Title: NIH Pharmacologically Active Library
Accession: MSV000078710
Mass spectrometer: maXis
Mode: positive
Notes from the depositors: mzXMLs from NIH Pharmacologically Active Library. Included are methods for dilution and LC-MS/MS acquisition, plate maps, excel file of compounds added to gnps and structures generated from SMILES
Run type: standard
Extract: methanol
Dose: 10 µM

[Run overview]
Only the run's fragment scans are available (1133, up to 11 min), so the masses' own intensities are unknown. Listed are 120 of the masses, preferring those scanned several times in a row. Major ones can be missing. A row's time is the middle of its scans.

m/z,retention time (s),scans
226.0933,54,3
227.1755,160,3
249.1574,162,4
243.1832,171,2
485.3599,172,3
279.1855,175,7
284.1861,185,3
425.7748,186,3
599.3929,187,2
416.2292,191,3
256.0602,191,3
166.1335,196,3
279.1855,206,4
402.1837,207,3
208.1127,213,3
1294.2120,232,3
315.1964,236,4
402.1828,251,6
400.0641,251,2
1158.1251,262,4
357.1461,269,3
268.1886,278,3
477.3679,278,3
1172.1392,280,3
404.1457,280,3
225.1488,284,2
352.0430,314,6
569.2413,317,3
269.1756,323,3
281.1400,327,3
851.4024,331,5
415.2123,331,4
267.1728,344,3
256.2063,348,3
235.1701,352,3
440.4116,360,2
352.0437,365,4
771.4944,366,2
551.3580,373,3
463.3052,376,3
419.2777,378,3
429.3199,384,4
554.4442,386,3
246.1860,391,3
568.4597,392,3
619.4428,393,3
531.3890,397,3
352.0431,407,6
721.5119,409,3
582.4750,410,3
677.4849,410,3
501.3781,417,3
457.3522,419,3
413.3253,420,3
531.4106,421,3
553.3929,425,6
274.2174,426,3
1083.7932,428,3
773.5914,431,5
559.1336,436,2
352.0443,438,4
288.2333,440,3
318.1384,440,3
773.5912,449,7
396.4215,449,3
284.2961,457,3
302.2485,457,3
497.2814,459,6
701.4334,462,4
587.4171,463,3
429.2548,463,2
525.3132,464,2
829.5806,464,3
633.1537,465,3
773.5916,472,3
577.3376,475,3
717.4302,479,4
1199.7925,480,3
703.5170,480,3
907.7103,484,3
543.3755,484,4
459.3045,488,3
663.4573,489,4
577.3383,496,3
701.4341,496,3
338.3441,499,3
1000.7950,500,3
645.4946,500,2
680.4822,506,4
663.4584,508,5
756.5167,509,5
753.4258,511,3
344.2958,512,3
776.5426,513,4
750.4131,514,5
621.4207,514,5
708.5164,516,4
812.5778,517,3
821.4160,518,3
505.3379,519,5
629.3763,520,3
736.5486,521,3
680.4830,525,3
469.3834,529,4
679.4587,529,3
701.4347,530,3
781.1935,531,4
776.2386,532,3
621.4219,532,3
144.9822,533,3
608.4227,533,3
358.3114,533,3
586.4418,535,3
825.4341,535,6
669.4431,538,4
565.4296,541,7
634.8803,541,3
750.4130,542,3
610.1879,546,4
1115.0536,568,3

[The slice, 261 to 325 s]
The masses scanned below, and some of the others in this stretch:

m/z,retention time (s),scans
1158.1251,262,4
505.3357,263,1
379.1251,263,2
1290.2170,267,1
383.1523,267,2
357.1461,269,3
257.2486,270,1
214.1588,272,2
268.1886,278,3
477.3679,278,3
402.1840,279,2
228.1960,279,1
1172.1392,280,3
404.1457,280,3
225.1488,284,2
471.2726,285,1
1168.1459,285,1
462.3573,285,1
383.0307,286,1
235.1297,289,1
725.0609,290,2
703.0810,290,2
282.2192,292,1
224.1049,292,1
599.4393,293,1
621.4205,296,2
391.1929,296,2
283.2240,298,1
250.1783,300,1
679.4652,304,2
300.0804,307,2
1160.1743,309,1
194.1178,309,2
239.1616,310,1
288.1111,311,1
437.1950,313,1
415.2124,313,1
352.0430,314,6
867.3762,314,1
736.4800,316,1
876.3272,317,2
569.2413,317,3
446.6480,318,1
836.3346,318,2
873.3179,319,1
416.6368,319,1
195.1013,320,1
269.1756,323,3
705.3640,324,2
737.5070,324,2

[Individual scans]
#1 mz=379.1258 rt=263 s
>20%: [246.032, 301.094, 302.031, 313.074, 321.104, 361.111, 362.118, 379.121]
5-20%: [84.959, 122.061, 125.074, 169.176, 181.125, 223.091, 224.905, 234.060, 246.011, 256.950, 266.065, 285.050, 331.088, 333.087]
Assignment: [M+H]+ of C17H16F6N2O; best candidate, uncertain: mefloquine, OC(c1cc(C(F)(F)F)nc2c(C(F)(F)F)cccc12)C1CCCCN1. Likely class: Quinolines and derivatives.
Structure candidates for C17H16F6N2O [M+H]+, most likely first:
  mefloquine, OC(c1cc(C(F)(F)F)nc2c(C(F)(F)F)cccc12)C1CCCCN1 0.61
  not listed 0.39
Peak assignments:
  379.121: C17H17F6N2O+ precursor
  361.111: C17H15F6N2+ (H2O lost)
  301.094: C14H13F4N2O+ (C3H4F2 lost)
  125.074: C8H10F+
  122.061: C7H8NO+

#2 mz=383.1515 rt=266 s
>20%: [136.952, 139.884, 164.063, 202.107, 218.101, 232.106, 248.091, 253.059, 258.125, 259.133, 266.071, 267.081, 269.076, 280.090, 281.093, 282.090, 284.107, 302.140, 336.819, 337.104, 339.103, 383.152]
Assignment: Likely formula C22H23ClN2O2 ([M+H]+, ion C22H24ClN2O2+).

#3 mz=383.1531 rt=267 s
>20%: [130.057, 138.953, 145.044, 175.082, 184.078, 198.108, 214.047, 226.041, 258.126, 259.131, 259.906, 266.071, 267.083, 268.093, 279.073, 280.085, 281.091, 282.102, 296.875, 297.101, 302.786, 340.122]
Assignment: Likely formula C22H23ClN2O2 ([M+H]+, ion C22H24ClN2O2+).

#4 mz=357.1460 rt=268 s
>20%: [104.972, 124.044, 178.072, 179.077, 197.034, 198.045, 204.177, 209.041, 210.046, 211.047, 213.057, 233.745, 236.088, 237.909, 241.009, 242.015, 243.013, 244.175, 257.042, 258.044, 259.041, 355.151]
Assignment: [M+H]+ of C20H24N2S2; best candidate, uncertain: Methiothepin, CSc1ccc2c(c1)C(N1CCN(C)CC1)Cc1ccccc1S2. Much of the strong signal is not assigned to this ion.

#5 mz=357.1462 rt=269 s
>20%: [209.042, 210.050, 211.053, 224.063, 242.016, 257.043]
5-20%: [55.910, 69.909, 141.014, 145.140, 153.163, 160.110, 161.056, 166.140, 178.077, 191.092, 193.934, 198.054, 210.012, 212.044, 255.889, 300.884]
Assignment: [M+H]+ of C20H24N2S2; best candidate, uncertain: Methiothepin, CSc1ccc2c(c1)C(N1CCN(C)CC1)Cc1ccccc1S2. Much of the strong signal is not assigned to this ion.

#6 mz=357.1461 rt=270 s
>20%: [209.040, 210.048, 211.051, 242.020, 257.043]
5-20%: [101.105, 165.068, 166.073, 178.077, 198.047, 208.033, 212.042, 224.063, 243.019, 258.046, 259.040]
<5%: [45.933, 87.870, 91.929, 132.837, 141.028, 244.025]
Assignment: C20H24N2S2, seen as [M+H]+; assigned to Methiothepin, CSc1ccc2c(c1)C(N1CCN(C)CC1)Cc1ccccc1S2. Likely class: Benzothiazepines.
Structure candidates for C20H24N2S2 [M+H]+, most likely first:
  Methiothepin, CSc1ccc2c(c1)C(N1CCN(C)CC1)Cc1ccccc1S2 0.94
  not listed 0.06
Peak assignments:
  257.043: C15H13S2+ from *C1Cc2ccccc2Sc2ccc(SC)cc21
  209.040: C14H9S+ (C6H16N2S lost)
  166.073: C6H16NS2+ (C14H9N lost)
  165.068: C13H9+ (C7H16N2S2 lost)
  101.105: C5H13N2+ from *N1CCN(C)CC1

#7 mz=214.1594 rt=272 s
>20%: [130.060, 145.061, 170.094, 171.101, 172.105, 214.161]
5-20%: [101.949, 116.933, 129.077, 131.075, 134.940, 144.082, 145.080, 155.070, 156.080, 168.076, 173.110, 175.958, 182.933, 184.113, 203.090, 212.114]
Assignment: Tentative composition C15H20N+. This scan alone may not settle the call. Much of the strong signal is not assigned to this ion.

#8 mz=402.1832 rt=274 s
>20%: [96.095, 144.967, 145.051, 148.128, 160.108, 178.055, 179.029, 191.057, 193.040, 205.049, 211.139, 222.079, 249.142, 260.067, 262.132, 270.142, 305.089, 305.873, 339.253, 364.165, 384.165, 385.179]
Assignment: Tentative composition C21H25FN3O4+. Likely class: Quinolines and derivatives.
Peak assignments:
  305.089: C15H14FN2O4+ (C6H11N lost)
  260.067: C12H10N3O4+ (C9H15F lost)
  249.142: C14H18FN2O+ (C7H7NO3 lost)
  205.049: C11H9O4+ (C10H16FN3 lost)
  160.108: C6H14N3O2+

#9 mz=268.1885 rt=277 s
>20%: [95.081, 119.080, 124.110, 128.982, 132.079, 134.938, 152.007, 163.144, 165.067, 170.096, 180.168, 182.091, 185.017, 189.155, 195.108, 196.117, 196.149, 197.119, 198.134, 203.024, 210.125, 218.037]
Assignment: Tentative composition C15H26NO3+. This scan alone may not settle the call. Much of the strong signal is not assigned to this ion.

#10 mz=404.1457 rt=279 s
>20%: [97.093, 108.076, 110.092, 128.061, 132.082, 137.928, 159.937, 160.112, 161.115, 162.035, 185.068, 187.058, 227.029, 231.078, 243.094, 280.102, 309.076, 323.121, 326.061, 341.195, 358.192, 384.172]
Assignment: The ion is C20H20F6NO+. This scan alone may not settle the call. Much of the strong signal is not assigned to this ion.

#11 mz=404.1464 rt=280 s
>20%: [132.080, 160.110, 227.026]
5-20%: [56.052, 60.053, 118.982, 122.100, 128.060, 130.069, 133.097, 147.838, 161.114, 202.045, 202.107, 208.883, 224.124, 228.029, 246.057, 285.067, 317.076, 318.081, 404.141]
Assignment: Likely FC(F)(F)c1cc(COC2CCCNC2c2ccccc2)cc(C(F)(F)F)c1 (C20H19F6NO, [M+H]+).
Structure candidates for C20H19F6NO [M+H]+, most likely first:
  FC(F)(F)c1cc(COC2CCCNC2c2ccccc2)cc(C(F)(F)F)c1 0.83
  not listed 0.17
Peak assignments:
  404.141: C20H20F6NO+ precursor
  317.076: C16H11F6+ (C4H9NO lost)
  227.026: C9H5F6+ from *Cc1cc(C(F)(F)F)cc(C(F)(F)F)c1
  224.124: C10H17F3NO+ (C10H3F3 lost)
  160.110: C11H14N+ from *C1CCCNC1c1ccccc1

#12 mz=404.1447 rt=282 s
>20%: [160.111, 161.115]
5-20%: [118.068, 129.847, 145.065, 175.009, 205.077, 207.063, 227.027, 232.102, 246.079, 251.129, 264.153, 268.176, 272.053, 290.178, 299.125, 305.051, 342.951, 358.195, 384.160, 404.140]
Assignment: Tentatively FC(F)(F)c1cc(COC2CCCNC2c2ccccc2)cc(C(F)(F)F)c1 or a related isomer (C20H19F6NO, [M+H]+).

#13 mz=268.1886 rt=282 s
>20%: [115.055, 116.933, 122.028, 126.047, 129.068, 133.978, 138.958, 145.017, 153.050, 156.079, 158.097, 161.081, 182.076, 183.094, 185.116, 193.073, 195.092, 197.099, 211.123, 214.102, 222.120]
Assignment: Tentative composition C15H26NO3+. This scan alone may not settle the call. Much of the strong signal is not assigned to this ion.

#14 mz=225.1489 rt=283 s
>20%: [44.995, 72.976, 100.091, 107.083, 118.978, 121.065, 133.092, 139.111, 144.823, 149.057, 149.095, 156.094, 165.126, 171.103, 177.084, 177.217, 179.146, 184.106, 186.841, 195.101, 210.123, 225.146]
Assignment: Tentative composition C13H21O3+.

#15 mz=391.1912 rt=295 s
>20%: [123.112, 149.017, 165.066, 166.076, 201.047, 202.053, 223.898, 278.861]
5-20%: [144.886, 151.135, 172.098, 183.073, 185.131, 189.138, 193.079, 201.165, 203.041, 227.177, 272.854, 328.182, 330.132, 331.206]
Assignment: [M+H]+ of C25H27ClN2; best candidate, uncertain: Meclizine, Cc1cccc(CN2CCN(C(c3ccccc3)c3ccc(Cl)cc3)CC2)c1.

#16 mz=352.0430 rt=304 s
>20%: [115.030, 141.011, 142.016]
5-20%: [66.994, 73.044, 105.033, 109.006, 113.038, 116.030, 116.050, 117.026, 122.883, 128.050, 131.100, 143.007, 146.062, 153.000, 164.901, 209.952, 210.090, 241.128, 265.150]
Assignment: [M+H]+ of C14H13N3O4S2; best candidate, uncertain: Meloxicam, Cc1cnc(NC(=O)C2=C(O)c3ccccc3S(=O)(=O)N2C)s1. Likely class: Benzothiazines.
Structure candidates for C14H13N3O4S2 [M+H]+, most likely first:
  Meloxicam, Cc1cnc(NC(=O)C2=C(O)c3ccccc3S(=O)(=O)N2C)s1 0.85
  not listed 0.15
Peak assignments:
  153.000: C7H5O2S+ (C7H9N3O2S lost)
  143.007: C4H3N2O4+
  141.011: C5H5N2OS+
  128.050: C9H6N+
  116.050: C8H6N+
  113.038: C9H5+
  105.033: C7H5O+

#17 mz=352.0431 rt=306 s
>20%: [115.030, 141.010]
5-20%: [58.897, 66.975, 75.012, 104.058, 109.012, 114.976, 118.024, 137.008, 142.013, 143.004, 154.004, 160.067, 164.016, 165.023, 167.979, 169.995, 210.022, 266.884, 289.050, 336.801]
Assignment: Likely Meloxicam, Cc1cnc(NC(=O)C2=C(O)c3ccccc3S(=O)(=O)N2C)s1 (C14H13N3O4S2, [M+H]+). Likely class: Benzothiazines.
Structure candidates for C14H13N3O4S2 [M+H]+, most likely first:
  Meloxicam, Cc1cnc(NC(=O)C2=C(O)c3ccccc3S(=O)(=O)N2C)s1 0.79
  Cc1csc(NC(=O)C2=C(O)c3ccccc3S(=O)(=O)N2C)n1 0.04
  not listed 0.17
Peak assignments:
  210.022: C9H8NO3S+ from *C1=C(O)c2ccccc2S(=O)(=O)N1C
  169.995: C3H8NO3S2+ (C11H6N2O lost)
  167.979: C3H6NO3S2+ (C11H8N2O lost)
  164.016: C8H6NOS+ (C6H8N2O3S lost)
  141.010: C5H5N2OS+ from *C(=O)Nc1ncc(C)s1
  137.008: C4H9OS2+

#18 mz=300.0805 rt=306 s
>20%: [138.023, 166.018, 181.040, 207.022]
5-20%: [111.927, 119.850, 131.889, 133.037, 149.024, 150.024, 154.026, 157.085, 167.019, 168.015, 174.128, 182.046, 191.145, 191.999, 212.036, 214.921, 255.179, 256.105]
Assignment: [M+H]+ of C15H13N3O2S; best candidate, uncertain: Frentizole, COc1ccc2nc(NC(=O)Nc3ccccc3)sc2c1. Likely class: Benzene and substituted derivatives.
Structure candidates for C15H13N3O2S [M+H]+, most likely first:
  Frentizole, COc1ccc2nc(NC(=O)Nc3ccccc3)sc2c1 0.61
  1-(5-methoxy-1,3-benzothiazol-2-yl)-3-phenylurea, COc1ccc2sc(NC(=O)Nc3ccccc3)nc2c1 0.06
  not listed 0.33
Peak assignments:
  256.105: C14H14N3O2+ (CS lost)
  207.022: C9H7N2O2S+ (C6H7N lost)

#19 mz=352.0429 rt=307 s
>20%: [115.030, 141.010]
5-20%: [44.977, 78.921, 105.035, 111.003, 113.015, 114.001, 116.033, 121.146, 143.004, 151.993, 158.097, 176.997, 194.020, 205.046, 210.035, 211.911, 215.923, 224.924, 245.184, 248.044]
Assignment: C14H13N3O4S2, seen as [M+H]+; assigned to Meloxicam, Cc1cnc(NC(=O)C2=C(O)c3ccccc3S(=O)(=O)N2C)s1.
Structure candidates for C14H13N3O4S2 [M+H]+, most likely first:
  Meloxicam, Cc1cnc(NC(=O)C2=C(O)c3ccccc3S(=O)(=O)N2C)s1 1.00
  not listed 0.00
Peak assignments:
  176.997: C4H5N2O4S+ (C10H9NS lost)
  158.097: C11H12N+ (C3H2N2O4S2 lost)
  141.010: C5H5N2OS+ from *C(=O)Nc1ncc(C)s1
  114.001: C4H4NOS+
  113.015: C4H5N2S+ from *Nc1ncc(C)s1
  44.977: CHS+

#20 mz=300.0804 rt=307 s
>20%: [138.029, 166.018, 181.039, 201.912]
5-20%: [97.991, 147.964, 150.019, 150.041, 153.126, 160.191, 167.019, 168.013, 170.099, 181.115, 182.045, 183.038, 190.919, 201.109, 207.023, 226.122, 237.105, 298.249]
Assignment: [M+H]+ of C15H13N3O2S; best candidate, uncertain: Frentizole, COc1ccc2nc(NC(=O)Nc3ccccc3)sc2c1.

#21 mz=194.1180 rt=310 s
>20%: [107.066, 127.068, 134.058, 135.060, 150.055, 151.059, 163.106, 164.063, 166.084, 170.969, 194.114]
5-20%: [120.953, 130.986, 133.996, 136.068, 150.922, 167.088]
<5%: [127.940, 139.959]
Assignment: Likely formula C11H15NO2 ([M+H]+, ion C11H16NO2+). Much of the strong signal is not assigned to this ion.

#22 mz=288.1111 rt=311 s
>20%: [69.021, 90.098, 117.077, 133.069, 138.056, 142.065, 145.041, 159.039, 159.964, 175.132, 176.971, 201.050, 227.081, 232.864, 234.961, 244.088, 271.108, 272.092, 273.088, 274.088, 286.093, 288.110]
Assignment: Tentative composition C18H14N3O+. This scan alone may not settle the call. Much of the strong signal is not assigned to this ion.

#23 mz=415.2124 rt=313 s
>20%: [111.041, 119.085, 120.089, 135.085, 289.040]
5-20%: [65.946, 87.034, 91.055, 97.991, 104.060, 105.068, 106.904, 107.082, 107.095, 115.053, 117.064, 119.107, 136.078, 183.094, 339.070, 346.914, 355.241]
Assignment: Tentative composition C22H32NaO6+. This scan alone may not settle the call.

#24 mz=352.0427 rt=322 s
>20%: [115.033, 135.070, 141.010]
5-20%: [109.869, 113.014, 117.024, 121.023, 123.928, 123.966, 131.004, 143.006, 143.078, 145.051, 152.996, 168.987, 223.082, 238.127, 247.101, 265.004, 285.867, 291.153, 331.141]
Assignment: Likely Meloxicam, Cc1cnc(NC(=O)C2=C(O)c3ccccc3S(=O)(=O)N2C)s1 (C14H13N3O4S2, [M+H]+). Likely class: Benzothiazines.
Structure candidates for C14H13N3O4S2 [M+H]+, most likely first:
  Meloxicam, Cc1cnc(NC(=O)C2=C(O)c3ccccc3S(=O)(=O)N2C)s1 0.79
  not listed 0.21
Peak assignments:
  168.987: C6H5N2S2+ (C8H9NO4 lost)
  152.996: C2H5N2O4S+ (C12H9NS lost)
  141.010: C5H5N2OS+ from *C(=O)Nc1ncc(C)s1
  121.023: C2H5N2O4+
  115.033: C4H7N2S+ from *Nc1ncc(C)s1

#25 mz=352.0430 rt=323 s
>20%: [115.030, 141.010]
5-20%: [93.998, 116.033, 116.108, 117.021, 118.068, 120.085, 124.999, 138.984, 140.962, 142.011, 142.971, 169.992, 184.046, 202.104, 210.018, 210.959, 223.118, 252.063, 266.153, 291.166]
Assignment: Likely Meloxicam, Cc1cnc(NC(=O)C2=C(O)c3ccccc3S(=O)(=O)N2C)s1 (C14H13N3O4S2, [M+H]+). Likely class: Benzothiazines.
Structure candidates for C14H13N3O4S2 [M+H]+, most likely first:
  Meloxicam, Cc1cnc(NC(=O)C2=C(O)c3ccccc3S(=O)(=O)N2C)s1 0.79
  Cc1csc(NC(=O)C2=C(O)c3ccccc3S(=O)(=O)N2C)n1 0.04
  not listed 0.17
Peak assignments:
  252.063: C11H14N3S2+ (C3O4 lost)
  169.992: C3H8NO3S2+ (C11H6N2O lost)
  141.010: C5H5N2OS+ from *C(=O)Nc1ncc(C)s1
  124.999: C4HN2O3+

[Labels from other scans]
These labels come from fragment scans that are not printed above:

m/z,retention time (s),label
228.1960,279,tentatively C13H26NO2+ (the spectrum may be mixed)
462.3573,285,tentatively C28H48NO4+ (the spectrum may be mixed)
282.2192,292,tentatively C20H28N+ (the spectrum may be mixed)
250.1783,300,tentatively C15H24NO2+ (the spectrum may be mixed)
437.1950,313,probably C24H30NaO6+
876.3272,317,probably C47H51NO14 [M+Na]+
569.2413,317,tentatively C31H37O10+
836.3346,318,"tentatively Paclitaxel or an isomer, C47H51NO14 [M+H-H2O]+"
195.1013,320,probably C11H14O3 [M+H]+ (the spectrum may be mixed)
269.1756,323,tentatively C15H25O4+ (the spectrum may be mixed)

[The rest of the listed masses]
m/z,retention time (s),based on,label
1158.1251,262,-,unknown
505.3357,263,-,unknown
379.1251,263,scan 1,"tentatively mefloquine, C17H16F6N2O [M+H]+"
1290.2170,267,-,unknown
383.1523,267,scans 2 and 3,probably C22H23ClN2O2 [M+H]+
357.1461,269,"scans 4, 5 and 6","Methiothepin, C20H24N2S2 [M+H]+"
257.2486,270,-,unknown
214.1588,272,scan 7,tentatively C15H20N+ (the spectrum may be mixed)
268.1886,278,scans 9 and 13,tentatively C15H26NO3+ (the spectrum may be mixed)
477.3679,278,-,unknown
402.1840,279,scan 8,tentatively C21H25FN3O4+
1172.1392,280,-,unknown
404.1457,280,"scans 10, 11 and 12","likely FC(F)(F)c1cc(COC2CCCNC2c2ccccc2)cc(C(F)(F)F)c1, C20H19F6NO [M+H]+"
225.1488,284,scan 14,tentatively C13H21O3+
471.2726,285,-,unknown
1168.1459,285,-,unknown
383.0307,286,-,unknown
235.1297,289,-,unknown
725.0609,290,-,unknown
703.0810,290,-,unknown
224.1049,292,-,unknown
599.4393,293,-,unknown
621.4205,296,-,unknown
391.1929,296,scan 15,"tentatively Meclizine, C25H27ClN2 [M+H]+"
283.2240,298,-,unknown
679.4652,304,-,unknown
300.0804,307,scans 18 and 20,"tentatively Frentizole, C15H13N3O2S [M+H]+"
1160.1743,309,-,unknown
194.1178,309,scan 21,probably C11H15NO2 [M+H]+ (the spectrum may be mixed)
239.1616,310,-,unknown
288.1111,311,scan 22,tentatively C18H14N3O+ (the spectrum may be mixed)
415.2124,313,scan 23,tentatively C22H32NaO6+
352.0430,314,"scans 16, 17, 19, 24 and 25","likely Meloxicam, C14H13N3O4S2 [M+H]+"
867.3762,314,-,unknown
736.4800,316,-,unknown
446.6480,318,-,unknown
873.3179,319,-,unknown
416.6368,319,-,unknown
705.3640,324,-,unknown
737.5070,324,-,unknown